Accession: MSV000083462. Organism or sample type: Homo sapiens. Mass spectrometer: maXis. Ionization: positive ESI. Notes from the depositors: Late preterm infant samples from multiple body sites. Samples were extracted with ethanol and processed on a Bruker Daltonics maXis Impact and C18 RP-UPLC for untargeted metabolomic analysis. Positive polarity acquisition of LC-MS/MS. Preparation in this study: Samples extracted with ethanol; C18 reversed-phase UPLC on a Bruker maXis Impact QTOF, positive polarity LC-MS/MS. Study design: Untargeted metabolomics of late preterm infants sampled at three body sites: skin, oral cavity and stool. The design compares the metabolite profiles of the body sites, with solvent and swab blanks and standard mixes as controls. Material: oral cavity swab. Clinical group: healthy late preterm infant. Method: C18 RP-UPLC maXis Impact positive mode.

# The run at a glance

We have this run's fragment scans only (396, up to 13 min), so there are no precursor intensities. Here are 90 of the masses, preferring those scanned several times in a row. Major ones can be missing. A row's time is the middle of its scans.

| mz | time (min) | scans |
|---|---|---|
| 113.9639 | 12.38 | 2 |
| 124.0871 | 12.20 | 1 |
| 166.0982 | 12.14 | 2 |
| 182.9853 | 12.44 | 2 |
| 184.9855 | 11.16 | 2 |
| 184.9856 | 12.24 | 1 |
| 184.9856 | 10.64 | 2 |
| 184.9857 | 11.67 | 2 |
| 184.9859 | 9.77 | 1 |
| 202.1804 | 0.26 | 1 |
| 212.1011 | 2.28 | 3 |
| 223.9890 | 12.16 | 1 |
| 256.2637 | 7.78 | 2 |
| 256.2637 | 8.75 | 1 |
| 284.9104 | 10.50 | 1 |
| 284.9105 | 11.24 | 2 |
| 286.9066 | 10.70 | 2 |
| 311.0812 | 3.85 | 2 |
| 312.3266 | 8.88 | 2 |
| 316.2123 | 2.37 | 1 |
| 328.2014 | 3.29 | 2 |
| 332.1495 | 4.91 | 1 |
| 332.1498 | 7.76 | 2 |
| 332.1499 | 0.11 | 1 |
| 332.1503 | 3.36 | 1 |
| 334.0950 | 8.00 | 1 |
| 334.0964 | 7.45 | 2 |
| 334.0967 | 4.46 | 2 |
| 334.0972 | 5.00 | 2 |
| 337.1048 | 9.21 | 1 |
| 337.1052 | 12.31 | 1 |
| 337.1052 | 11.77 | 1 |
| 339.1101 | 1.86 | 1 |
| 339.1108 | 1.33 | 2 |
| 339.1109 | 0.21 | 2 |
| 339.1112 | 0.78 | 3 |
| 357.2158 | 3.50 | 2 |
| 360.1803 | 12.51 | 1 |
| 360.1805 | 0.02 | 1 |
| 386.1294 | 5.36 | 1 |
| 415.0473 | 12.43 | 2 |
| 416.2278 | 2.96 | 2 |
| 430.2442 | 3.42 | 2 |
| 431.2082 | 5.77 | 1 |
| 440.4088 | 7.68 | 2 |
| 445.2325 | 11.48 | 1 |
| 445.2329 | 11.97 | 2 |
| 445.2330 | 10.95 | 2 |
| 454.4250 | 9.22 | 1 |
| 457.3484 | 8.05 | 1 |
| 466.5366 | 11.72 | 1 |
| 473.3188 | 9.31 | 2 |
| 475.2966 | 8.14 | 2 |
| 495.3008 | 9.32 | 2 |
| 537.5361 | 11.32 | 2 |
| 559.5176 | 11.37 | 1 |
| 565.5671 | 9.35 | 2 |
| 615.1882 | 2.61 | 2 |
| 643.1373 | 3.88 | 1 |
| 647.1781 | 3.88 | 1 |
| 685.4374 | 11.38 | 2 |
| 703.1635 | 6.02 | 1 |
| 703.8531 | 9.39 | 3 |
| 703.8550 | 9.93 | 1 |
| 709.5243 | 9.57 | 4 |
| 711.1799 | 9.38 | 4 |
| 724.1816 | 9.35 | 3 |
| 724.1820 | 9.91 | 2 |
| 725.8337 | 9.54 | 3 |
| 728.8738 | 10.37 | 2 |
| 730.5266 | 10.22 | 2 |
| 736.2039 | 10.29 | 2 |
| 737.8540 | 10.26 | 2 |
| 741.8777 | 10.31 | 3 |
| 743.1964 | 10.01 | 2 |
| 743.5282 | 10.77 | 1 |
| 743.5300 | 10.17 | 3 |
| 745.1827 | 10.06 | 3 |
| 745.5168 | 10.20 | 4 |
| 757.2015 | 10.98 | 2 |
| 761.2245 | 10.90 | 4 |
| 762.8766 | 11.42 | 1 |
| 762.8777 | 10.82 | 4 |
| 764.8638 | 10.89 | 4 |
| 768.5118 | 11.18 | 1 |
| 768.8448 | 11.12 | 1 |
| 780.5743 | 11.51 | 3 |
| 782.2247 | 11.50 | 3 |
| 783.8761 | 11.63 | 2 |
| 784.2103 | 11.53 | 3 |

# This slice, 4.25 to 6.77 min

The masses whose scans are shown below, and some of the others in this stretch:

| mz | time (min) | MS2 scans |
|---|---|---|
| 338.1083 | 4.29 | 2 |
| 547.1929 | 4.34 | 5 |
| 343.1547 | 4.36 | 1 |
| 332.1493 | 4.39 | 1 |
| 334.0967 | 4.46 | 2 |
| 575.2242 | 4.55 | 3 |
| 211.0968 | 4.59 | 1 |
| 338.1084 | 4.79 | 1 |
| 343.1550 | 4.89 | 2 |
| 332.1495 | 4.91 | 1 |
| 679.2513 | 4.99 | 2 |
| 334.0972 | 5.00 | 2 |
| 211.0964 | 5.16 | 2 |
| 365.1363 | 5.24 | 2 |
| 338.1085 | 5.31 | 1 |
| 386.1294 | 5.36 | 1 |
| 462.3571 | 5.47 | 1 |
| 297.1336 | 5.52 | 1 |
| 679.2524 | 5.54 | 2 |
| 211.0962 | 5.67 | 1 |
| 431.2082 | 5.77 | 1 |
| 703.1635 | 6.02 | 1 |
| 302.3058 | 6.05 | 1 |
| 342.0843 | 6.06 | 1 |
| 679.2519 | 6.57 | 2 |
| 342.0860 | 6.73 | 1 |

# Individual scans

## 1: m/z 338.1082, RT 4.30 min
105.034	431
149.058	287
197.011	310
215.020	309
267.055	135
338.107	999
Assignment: Tentative composition C18H18NaO5+. The selected precursor is its M+1 isotope peak.

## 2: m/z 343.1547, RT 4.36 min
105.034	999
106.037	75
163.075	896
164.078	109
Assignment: [M+H]+ of C20H22O5; best candidate, uncertain: Di(propylene glycol) dibenzoate, CC(COCC(C)OC(=O)c1ccccc1)OC(=O)c1ccccc1. (p = 0.60). Likely class: Benzene and substituted derivatives.
Possible structures for C20H22O5 [M+H]+ (probability):
Di(propylene glycol) dibenzoate, CC(COCC(C)OC(=O)c1ccccc1)OC(=O)c1ccccc1 60%
2-(2-benzoyloxypropoxy)propyl benzoate, CC(COC(=O)c1ccccc1)OCC(C)OC(=O)c1ccccc1 11%
3-(3-benzoyloxypropoxy)propyl benzoate, O=C(OCCCOCCCOC(=O)c1ccccc1)c1ccccc1 10%
2-(1-benzoyloxypropan-2-yloxy)propyl benzoate, CC(COC(=O)c1ccccc1)OC(C)COC(=O)c1ccccc1 9%
something else 10%
Peak formulas, by exact mass:
163.075 = C10H11O2+
105.034 = C7H5O+

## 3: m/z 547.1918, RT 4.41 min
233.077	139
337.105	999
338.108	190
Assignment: Candidate ion formulas, none certain: C26H31N2O11+ 0.13. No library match.

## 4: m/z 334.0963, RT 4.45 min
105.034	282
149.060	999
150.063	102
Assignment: Formula: undetermined. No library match.

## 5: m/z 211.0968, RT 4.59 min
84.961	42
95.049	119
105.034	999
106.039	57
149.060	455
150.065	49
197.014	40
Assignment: [M+H]+ of C11H14O4, probably 2-(2-Hydroxyethoxy)ethyl benzoate, O=C(OCCOCCO)c1ccccc1. (p = 0.75). Likely class: Benzene and substituted derivatives.
Possible structures for C11H14O4 [M+H]+ (probability):
2-(2-Hydroxyethoxy)ethyl benzoate, O=C(OCCOCCO)c1ccccc1 75%
something else 25%
Peak formulas, by exact mass:
149.060 = C9H9O2+ (piece *CCOC(=O)c1ccccc1)
105.034 = C7H5O+ benzoyl
95.049 = C6H7O+

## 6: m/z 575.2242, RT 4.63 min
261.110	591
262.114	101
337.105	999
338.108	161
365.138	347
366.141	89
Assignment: Tentative composition C31H36NaO9+. (p = 0.60)

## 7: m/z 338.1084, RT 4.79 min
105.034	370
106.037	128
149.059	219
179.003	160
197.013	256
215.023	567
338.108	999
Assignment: Tentative composition C18H18NaO5+. The selected precursor is its M+1 isotope peak.

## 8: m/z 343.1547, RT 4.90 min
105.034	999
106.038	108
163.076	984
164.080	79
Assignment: [M+H]+ of C20H22O5; best candidate, uncertain: Di(propylene glycol) dibenzoate, CC(COCC(C)OC(=O)c1ccccc1)OC(=O)c1ccccc1. (p = 0.60). Likely class: Benzene and substituted derivatives.
Possible structures for C20H22O5 [M+H]+ (probability):
Di(propylene glycol) dibenzoate, CC(COCC(C)OC(=O)c1ccccc1)OC(=O)c1ccccc1 60%
2-(2-benzoyloxypropoxy)propyl benzoate, CC(COC(=O)c1ccccc1)OCC(C)OC(=O)c1ccccc1 11%
3-(3-benzoyloxypropoxy)propyl benzoate, O=C(OCCCOCCCOC(=O)c1ccccc1)c1ccccc1 10%
2-(1-benzoyloxypropan-2-yloxy)propyl benzoate, CC(COC(=O)c1ccccc1)OC(C)COC(=O)c1ccccc1 9%
something else 10%
Peak formulas, by exact mass:
163.076 = C10H11O2+
105.034 = C7H5O+

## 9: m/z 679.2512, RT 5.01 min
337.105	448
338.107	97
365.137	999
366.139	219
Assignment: Candidate ion formulas, none certain: C40H39O10+ 0.17. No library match.

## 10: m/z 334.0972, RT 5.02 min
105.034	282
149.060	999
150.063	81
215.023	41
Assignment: Formula: undetermined. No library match.

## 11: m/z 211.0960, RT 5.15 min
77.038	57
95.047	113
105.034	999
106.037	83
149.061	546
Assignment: [M+H]+ of C11H14O4, probably 2-(2-Hydroxyethoxy)ethyl benzoate, O=C(OCCOCCO)c1ccccc1. (p = 0.75). Likely class: Benzene and substituted derivatives.
Possible structures for C11H14O4 [M+H]+ (probability):
2-(2-Hydroxyethoxy)ethyl benzoate, O=C(OCCOCCO)c1ccccc1 75%
something else 25%
Peak formulas, by exact mass:
149.061 = C9H9O2+ (piece *CCOC(=O)c1ccccc1)
105.034 = C7H5O+ benzoyl
95.047 = C6H7O+
77.038 = C6H5+ phenyl

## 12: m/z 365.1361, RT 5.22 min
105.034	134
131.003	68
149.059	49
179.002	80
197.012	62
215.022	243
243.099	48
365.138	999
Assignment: Tentative composition C20H22NaO5+. A better scan would help confirm this.

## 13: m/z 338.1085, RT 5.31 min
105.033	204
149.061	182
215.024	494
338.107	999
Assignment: Tentative composition C18H18NaO5+. The selected precursor is its M+1 isotope peak.

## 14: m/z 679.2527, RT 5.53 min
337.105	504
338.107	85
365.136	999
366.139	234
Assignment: Candidate ion formulas, none certain: C40H39O10+ 0.14. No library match.

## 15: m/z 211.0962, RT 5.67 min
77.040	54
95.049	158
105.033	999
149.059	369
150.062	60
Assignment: [M+H]+ of C11H14O4, probably 2-(2-Hydroxyethoxy)ethyl benzoate, O=C(OCCOCCO)c1ccccc1. (p = 0.75). Likely class: Benzene and substituted derivatives.
Possible structures for C11H14O4 [M+H]+ (probability):
2-(2-Hydroxyethoxy)ethyl benzoate, O=C(OCCOCCO)c1ccccc1 75%
something else 25%
Peak formulas, by exact mass:
149.059 = C9H9O2+ (piece *CCOC(=O)c1ccccc1)
105.033 = C7H5O+ benzoyl
95.049 = C6H7O+
77.040 = C6H5+ phenyl

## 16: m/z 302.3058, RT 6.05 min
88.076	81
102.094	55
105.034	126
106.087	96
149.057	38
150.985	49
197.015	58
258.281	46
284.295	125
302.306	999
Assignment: C18H40NO2+; most likely C18H39NO2 as [M+H]+. No structure assigned. (p = 0.95).
Possible structures (probability):
2,2'-(Tetradecylimino)diethanol, CCCCCCCCCCCCCCN(CCO)CCO as [M+H]+ 49%
stearic acid, CCCCCCCCCCCCCCCCCC(=O)O as [M+NH4]+ 21%
something else 30%
Peak formulas, by exact mass:
302.306 = C18H40NO2+ precursor
284.295 = C18H38NO+
258.281 = C16H36NO+
106.087 = C4H12NO2+
88.076 = C4H10NO+

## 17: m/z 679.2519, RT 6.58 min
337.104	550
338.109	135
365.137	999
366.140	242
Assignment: C38H40NaO10+; most likely C19H20O5 as [2M+Na]+. No structure assigned. This ion alone may not settle the call. (p = 0.79)

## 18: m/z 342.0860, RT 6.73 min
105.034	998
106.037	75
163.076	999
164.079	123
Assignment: Candidate ion formulas, none certain: C14H17ClN3O5+ 0.25; C13H17N3O6P+ 0.21. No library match.

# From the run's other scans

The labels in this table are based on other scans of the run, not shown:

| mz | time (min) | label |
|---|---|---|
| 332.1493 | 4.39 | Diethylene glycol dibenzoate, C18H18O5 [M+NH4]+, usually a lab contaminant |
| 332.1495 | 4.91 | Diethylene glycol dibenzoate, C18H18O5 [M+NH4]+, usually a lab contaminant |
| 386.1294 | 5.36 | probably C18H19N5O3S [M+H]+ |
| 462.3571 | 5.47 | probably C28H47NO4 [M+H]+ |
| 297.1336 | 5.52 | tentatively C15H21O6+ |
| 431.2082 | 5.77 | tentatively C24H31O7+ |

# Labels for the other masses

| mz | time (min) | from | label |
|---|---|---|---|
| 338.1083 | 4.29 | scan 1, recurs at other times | perhaps an isotope peak of C18H18NaO5+ (perhaps background, or a peak's tail) |
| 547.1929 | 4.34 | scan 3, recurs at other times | unassigned (perhaps background, or a peak's tail) |
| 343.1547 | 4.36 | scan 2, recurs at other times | tentatively Di(propylene glycol) dibenzoate, C20H22O5 [M+H]+, usually a lab contaminant (perhaps background, or a peak's tail) |
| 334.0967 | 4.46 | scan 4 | unassigned |
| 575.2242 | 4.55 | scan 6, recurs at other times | tentatively C31H36NaO9+ (perhaps background, or a peak's tail) |
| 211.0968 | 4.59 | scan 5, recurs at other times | likely 2-(2-Hydroxyethoxy)ethyl benzoate, C11H14O4 [M+H]+, usually a lab contaminant (perhaps background, or a peak's tail) |
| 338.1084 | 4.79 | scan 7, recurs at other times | perhaps an isotope peak of C18H18NaO5+ (perhaps background, or a peak's tail) |
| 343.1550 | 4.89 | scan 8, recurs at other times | tentatively Di(propylene glycol) dibenzoate, C20H22O5 [M+H]+, usually a lab contaminant (perhaps background, or a peak's tail) |
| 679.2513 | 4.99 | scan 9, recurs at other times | unassigned (perhaps background, or a peak's tail) |
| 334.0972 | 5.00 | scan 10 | unassigned |
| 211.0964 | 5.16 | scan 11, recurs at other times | likely 2-(2-Hydroxyethoxy)ethyl benzoate, C11H14O4 [M+H]+, usually a lab contaminant (perhaps background, or a peak's tail) |
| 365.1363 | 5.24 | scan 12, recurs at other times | tentatively C20H22NaO5+ (perhaps background, or a peak's tail) |
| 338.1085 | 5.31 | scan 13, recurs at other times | perhaps an isotope peak of C18H18NaO5+ (perhaps background, or a peak's tail) |
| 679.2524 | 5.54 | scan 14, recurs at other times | unassigned (perhaps background, or a peak's tail) |
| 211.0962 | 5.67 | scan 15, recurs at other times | likely 2-(2-Hydroxyethoxy)ethyl benzoate, C11H14O4 [M+H]+, usually a lab contaminant (perhaps background, or a peak's tail) |
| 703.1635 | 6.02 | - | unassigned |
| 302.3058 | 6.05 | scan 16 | probably C18H39NO2 [M+H]+ |
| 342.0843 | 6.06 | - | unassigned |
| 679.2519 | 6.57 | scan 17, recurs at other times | probably C19H20O5 [2M+Na]+ (perhaps background, or a peak's tail) |
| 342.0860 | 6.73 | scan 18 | unassigned |